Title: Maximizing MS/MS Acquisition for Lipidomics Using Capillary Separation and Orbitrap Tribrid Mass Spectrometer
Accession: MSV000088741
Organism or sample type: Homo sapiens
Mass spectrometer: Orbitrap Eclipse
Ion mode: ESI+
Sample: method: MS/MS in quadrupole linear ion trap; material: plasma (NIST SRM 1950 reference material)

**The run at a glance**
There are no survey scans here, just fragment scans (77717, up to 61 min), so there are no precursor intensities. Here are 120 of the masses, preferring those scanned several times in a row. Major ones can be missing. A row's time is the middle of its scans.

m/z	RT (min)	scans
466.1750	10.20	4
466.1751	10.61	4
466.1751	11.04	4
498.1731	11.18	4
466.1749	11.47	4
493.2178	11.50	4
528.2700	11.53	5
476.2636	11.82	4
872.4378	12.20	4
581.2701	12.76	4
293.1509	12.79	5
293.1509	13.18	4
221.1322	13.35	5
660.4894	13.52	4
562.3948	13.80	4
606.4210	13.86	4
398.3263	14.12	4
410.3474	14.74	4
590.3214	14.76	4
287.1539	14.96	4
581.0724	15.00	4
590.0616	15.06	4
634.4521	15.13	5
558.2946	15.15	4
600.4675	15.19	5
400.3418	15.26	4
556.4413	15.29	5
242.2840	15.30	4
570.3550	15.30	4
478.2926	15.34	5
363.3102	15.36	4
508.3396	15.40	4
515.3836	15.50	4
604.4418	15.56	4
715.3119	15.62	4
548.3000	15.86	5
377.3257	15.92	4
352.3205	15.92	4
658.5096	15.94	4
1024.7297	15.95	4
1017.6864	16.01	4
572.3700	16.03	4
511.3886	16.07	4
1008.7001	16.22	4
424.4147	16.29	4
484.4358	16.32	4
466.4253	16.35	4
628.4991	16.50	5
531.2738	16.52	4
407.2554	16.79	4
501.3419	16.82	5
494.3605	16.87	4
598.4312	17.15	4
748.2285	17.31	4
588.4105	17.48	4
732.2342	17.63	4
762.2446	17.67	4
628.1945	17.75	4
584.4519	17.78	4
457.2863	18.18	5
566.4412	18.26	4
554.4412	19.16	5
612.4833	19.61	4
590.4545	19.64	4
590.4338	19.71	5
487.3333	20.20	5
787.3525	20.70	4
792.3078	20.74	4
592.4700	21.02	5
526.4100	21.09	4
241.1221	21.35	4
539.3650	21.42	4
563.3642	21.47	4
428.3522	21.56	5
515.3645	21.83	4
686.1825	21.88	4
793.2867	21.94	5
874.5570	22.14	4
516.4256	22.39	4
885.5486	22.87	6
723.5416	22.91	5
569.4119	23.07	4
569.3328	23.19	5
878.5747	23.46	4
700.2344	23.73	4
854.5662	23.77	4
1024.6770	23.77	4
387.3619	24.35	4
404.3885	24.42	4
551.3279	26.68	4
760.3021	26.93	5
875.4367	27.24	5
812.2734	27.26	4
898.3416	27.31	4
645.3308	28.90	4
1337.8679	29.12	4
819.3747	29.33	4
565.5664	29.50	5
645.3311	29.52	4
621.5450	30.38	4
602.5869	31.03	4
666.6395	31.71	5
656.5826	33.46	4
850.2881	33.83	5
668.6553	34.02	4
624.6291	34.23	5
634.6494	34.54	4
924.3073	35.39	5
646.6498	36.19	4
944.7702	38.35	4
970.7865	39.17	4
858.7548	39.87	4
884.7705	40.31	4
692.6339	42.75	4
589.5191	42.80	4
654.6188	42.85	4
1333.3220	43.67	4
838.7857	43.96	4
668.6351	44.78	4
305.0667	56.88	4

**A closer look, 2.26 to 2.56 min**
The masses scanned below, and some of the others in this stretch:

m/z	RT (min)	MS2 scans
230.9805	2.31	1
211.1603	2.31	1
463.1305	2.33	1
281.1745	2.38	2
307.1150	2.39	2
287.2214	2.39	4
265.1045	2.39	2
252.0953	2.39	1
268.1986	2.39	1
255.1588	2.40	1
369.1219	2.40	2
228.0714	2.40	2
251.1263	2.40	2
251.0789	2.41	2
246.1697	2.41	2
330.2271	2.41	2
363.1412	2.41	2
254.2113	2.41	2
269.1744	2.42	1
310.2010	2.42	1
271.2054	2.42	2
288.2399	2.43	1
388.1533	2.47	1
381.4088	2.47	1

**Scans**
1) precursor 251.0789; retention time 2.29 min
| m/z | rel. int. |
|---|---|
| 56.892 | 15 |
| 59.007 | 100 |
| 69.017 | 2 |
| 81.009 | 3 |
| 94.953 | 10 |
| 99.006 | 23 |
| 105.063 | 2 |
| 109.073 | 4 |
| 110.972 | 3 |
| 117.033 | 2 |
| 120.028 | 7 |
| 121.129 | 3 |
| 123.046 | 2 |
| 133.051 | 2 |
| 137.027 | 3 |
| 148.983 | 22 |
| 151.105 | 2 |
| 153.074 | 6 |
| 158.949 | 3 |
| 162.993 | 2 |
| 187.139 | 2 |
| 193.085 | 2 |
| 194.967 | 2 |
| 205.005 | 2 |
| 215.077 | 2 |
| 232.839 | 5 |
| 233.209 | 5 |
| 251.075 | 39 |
Best ion formula, uncertain: C13H12N2NaO2+. Another ion of the same compound would help confirm this. Some main peaks are unassigned, so the spectrum may be mixed.

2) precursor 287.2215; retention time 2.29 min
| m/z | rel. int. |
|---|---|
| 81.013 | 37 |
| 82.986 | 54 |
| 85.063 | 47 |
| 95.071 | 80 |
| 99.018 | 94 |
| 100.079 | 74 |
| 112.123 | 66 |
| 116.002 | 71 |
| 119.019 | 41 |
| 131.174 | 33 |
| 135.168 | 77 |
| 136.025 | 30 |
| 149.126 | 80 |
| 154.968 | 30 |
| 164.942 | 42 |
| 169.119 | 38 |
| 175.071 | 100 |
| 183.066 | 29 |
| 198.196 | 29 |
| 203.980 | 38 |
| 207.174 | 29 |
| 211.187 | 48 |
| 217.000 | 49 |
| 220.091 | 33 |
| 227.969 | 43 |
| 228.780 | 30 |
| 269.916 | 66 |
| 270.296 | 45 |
Best ion formula, uncertain: C16H31O4+. Some main peaks are unassigned, so the spectrum may be mixed.

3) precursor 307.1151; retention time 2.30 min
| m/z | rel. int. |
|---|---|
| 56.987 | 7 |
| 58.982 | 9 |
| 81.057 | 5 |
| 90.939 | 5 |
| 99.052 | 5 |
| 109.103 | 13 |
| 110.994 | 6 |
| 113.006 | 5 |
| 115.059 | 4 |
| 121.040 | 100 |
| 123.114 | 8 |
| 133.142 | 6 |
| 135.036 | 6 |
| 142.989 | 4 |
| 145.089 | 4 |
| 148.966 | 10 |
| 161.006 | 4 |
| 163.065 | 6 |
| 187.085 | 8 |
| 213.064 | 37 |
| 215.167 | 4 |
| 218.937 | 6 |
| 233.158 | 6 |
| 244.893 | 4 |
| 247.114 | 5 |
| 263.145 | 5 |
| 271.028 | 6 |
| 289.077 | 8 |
Best ion formula, uncertain: C14H20NaO6+. Another ion of the same compound would help confirm this. Some main peaks are unassigned, so the spectrum may be mixed.

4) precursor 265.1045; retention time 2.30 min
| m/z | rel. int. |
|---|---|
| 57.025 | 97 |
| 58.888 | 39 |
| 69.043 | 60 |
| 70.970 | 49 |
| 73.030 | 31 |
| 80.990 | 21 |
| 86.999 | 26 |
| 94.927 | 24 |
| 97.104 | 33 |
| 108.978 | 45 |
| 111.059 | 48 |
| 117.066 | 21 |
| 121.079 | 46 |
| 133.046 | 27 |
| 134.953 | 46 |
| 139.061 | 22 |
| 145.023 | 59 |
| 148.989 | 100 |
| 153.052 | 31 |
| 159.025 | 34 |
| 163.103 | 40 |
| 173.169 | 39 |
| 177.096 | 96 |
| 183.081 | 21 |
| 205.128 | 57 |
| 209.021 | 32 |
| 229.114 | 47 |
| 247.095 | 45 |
Formula: undetermined. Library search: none.

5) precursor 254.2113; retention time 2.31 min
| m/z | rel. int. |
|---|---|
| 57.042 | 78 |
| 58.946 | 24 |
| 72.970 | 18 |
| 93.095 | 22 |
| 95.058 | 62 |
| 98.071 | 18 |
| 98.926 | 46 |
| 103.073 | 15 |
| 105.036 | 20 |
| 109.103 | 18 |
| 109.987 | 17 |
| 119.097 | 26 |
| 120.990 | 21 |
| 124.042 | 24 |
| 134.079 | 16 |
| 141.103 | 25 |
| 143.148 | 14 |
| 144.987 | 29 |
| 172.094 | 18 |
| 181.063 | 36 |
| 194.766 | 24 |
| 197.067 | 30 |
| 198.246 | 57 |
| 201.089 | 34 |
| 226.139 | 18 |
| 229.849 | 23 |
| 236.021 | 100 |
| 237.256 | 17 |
Best ion formula, uncertain: C15H28NO2+.

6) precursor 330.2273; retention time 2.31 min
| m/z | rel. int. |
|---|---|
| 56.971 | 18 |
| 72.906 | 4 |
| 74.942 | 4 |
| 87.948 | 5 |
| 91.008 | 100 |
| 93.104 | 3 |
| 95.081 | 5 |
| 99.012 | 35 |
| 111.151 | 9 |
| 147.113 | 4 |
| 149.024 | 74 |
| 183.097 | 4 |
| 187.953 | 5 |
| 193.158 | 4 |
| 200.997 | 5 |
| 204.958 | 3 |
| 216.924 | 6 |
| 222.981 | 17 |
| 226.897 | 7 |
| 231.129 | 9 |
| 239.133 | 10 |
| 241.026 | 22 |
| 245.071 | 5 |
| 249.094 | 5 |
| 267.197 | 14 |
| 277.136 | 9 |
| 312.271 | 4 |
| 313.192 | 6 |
Best ion formula, uncertain: C17H32NO5+. Some main peaks are unassigned, so the spectrum may be mixed.

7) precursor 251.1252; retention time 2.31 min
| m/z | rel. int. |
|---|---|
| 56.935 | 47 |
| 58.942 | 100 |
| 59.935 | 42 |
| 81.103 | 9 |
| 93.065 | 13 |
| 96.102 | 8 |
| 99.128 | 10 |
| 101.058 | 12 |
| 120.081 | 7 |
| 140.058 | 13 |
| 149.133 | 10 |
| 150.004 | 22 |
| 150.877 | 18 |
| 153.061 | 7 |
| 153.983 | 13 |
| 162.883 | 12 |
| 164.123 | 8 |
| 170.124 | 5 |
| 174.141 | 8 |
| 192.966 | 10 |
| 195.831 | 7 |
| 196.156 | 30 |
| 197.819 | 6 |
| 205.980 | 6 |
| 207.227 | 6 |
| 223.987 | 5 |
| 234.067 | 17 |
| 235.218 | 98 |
Best ion formula, uncertain: C12H20NaO4+. Another ion of the same compound would help confirm this. Some main peaks are unassigned, so the spectrum may be mixed.

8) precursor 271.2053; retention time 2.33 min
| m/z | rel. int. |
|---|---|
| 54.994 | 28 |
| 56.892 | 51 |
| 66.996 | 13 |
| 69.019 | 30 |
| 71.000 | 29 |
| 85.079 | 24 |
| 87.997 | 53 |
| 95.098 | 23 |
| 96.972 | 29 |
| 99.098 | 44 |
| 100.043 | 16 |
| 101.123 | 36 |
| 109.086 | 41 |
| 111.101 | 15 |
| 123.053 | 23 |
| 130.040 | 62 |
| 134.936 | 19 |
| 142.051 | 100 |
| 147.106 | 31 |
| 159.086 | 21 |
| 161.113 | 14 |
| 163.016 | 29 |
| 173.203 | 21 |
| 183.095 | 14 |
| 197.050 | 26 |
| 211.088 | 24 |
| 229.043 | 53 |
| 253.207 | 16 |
Formula: undetermined. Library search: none.

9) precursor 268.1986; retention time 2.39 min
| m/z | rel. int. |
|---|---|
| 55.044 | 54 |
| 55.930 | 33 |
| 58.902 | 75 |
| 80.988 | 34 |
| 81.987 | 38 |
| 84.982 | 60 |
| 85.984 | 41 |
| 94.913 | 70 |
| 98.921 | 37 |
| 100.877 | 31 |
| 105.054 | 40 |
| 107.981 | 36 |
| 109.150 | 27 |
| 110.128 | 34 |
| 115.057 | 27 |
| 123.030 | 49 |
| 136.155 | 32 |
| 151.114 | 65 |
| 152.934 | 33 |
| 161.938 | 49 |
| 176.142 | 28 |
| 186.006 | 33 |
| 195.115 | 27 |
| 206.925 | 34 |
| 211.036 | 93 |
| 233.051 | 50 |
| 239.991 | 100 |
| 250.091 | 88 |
Precursor loses C5H8O4 to 136.155. Formula: undetermined. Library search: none.

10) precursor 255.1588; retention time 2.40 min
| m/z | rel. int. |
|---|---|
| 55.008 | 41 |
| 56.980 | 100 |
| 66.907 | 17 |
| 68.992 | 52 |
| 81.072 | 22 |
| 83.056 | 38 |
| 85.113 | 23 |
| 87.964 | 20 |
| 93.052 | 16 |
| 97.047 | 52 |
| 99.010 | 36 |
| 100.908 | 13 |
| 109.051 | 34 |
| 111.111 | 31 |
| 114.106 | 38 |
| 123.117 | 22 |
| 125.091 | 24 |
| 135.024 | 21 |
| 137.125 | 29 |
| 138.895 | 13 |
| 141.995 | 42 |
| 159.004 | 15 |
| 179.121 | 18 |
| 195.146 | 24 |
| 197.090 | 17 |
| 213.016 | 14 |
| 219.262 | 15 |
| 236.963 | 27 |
Precursor loses C5H8O4 to 123.117. Formula: undetermined. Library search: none.

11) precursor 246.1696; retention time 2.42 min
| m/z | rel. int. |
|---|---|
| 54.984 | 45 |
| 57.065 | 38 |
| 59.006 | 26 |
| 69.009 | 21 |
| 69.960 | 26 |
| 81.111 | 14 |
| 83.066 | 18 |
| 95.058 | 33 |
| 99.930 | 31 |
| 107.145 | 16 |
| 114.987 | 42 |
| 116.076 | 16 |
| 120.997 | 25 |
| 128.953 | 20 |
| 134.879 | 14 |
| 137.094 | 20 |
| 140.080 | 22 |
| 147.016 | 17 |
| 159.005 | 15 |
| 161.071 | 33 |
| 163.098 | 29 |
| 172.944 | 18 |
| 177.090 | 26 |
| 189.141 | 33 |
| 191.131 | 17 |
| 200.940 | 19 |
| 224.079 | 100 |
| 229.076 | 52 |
Best ion formula, uncertain: C12H24NO4+. A better scan would help confirm this. Some main peaks are unassigned, so the spectrum may be mixed.

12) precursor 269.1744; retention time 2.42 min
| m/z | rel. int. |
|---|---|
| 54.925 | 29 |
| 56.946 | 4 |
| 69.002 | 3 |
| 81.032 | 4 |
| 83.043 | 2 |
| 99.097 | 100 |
Composition C15H25O4+; not identified further. A better scan would help confirm this. Some main peaks are unassigned, so the spectrum may be mixed.

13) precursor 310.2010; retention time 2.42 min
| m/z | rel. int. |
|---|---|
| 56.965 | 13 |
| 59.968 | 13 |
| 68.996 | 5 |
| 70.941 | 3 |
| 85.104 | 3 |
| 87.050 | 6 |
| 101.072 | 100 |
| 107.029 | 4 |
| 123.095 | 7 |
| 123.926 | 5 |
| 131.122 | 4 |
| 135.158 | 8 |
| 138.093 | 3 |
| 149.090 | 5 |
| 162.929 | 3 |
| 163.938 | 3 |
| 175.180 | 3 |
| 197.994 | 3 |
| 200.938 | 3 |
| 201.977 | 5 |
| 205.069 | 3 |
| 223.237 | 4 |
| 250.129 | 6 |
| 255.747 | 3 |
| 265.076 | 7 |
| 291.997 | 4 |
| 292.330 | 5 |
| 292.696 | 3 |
Composition C17H28NO4+; not identified further. A better scan would help confirm this. Some main peaks are unassigned, so the spectrum may be mixed.

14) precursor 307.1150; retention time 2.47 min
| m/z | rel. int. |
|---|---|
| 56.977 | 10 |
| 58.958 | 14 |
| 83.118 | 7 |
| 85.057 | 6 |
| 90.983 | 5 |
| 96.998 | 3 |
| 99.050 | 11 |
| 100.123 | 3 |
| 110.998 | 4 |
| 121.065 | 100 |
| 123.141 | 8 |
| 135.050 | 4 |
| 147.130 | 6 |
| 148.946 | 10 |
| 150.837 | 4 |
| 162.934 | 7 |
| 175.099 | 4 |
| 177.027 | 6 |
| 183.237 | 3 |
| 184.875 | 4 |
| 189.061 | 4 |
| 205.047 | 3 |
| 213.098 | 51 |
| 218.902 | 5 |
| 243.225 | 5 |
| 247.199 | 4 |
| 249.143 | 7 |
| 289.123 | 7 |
Best ion formula, uncertain: C14H20NaO6+. Another ion of the same compound would help confirm this. Estimated probability 0.51.
Annotated peaks: 121.065 = C8H9O+

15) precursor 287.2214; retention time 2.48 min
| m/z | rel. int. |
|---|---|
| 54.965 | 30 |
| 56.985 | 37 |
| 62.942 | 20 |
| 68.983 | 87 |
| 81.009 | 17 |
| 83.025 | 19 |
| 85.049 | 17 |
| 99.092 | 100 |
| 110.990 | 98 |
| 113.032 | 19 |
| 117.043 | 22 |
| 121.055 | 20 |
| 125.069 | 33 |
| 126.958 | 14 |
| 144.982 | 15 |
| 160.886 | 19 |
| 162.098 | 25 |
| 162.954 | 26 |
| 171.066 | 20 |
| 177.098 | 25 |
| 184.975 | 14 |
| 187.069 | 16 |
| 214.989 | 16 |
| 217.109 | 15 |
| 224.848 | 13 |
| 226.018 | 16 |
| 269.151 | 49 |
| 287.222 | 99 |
Best ion formula, uncertain: C16H31O4+. A better scan would help confirm this. Some main peaks are unassigned, so the spectrum may be mixed.

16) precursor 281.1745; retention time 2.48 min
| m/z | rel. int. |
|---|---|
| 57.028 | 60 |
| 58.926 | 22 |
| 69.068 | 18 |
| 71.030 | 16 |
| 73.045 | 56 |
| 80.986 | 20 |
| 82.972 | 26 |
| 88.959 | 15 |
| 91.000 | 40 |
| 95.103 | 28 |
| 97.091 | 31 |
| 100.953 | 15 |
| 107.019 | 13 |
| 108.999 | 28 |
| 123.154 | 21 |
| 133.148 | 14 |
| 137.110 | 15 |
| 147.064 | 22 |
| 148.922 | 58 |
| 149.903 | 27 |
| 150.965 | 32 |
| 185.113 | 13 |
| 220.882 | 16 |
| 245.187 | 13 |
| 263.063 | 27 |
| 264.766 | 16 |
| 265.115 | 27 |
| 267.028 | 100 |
Best ion formula, uncertain: C16H25O4+. Some main peaks are unassigned, so the spectrum may be mixed.

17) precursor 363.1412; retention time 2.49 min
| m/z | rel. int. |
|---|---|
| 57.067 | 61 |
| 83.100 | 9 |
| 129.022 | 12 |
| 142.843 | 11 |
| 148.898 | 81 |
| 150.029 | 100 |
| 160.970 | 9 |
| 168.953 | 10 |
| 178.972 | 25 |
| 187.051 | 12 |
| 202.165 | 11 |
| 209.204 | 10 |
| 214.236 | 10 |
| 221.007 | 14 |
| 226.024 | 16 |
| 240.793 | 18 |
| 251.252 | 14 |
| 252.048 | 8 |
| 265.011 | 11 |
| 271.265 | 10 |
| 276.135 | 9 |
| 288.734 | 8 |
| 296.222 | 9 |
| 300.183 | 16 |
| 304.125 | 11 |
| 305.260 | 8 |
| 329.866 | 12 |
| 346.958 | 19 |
Best ion formula, uncertain: C17H24NaO7+. Some main peaks are unassigned, so the spectrum may be mixed.

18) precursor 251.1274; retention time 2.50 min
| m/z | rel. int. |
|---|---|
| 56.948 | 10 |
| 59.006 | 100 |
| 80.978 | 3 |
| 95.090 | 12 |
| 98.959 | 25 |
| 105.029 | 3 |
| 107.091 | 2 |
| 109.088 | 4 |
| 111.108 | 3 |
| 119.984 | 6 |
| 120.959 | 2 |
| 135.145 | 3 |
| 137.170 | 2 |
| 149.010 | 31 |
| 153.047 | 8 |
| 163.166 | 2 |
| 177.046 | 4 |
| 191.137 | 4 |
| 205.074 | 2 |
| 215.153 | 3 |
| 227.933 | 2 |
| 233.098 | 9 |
Best ion formula, uncertain: C14H19O4+. A better scan would help confirm this. Some main peaks are unassigned, so the spectrum may be mixed.

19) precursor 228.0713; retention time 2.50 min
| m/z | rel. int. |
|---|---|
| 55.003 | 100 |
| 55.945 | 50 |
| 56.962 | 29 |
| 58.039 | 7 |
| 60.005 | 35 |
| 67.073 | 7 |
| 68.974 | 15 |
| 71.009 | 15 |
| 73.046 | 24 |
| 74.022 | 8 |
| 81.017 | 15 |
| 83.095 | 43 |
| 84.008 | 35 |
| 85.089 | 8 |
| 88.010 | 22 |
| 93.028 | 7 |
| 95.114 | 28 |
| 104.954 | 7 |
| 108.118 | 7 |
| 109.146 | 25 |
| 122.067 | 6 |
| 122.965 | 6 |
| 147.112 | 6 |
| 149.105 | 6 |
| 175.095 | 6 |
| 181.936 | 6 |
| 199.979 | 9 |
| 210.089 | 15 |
Formula: undetermined. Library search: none.

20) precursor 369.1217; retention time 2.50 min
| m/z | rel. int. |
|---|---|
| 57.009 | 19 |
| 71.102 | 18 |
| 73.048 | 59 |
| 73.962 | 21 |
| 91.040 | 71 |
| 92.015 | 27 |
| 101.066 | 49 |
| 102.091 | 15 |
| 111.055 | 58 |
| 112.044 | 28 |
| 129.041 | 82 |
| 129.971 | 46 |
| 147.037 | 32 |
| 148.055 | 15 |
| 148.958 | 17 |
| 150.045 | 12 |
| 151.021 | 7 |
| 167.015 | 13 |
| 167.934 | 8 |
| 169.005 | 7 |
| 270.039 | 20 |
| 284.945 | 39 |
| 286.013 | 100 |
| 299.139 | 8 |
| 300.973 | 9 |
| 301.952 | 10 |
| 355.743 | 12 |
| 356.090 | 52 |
Formula: undetermined. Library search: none.

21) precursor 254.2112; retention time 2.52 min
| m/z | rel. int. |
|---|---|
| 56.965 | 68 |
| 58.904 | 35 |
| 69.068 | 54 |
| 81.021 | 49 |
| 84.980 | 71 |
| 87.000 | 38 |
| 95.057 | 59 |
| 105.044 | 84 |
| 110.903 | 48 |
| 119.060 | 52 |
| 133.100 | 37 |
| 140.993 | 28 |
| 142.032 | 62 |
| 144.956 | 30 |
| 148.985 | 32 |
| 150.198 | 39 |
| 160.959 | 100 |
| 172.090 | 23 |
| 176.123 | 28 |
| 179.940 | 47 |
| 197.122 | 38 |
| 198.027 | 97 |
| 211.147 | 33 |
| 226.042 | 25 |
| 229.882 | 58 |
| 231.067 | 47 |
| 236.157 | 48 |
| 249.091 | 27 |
Formula: undetermined. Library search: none.

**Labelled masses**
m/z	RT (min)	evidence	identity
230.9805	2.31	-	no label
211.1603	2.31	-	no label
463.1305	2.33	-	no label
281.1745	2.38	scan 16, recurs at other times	tentatively C16H25O4+ (the spectrum may be mixed) (perhaps background, or a peak's tail)
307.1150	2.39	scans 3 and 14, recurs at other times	tentatively C14H20NaO6+ (the spectrum may be mixed) (perhaps background, or a peak's tail)
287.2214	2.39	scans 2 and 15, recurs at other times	tentatively C16H31O4+ (the spectrum may be mixed) (perhaps background, or a peak's tail)
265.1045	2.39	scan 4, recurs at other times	no label (perhaps background, or a peak's tail)
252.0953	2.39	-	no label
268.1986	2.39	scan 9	no label
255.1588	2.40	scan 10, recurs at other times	no label (perhaps background, or a peak's tail)
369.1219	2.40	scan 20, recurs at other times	no label (perhaps background, or a peak's tail)
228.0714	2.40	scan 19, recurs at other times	no label (perhaps background, or a peak's tail)
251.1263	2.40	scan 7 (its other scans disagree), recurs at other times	tentatively C12H20NaO4+ (the spectrum may be mixed) (perhaps background, or a peak's tail)
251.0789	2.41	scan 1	tentatively C13H12N2NaO2+ (the spectrum may be mixed)
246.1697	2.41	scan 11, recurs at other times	tentatively C12H24NO4+ (the spectrum may be mixed) (perhaps background, or a peak's tail)
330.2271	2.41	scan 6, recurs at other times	tentatively C17H32NO5+ (the spectrum may be mixed) (perhaps background, or a peak's tail)
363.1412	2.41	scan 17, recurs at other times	tentatively C17H24NaO7+ (the spectrum may be mixed) (perhaps background, or a peak's tail)
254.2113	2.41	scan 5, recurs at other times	tentatively C15H28NO2+ (perhaps background, or a peak's tail)
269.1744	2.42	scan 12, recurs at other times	probably C15H25O4+ (the spectrum may be mixed) (perhaps background, or a peak's tail)
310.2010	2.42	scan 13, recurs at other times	probably C17H28NO4+ (the spectrum may be mixed) (perhaps background, or a peak's tail)
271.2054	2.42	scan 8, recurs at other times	no label (perhaps background, or a peak's tail)
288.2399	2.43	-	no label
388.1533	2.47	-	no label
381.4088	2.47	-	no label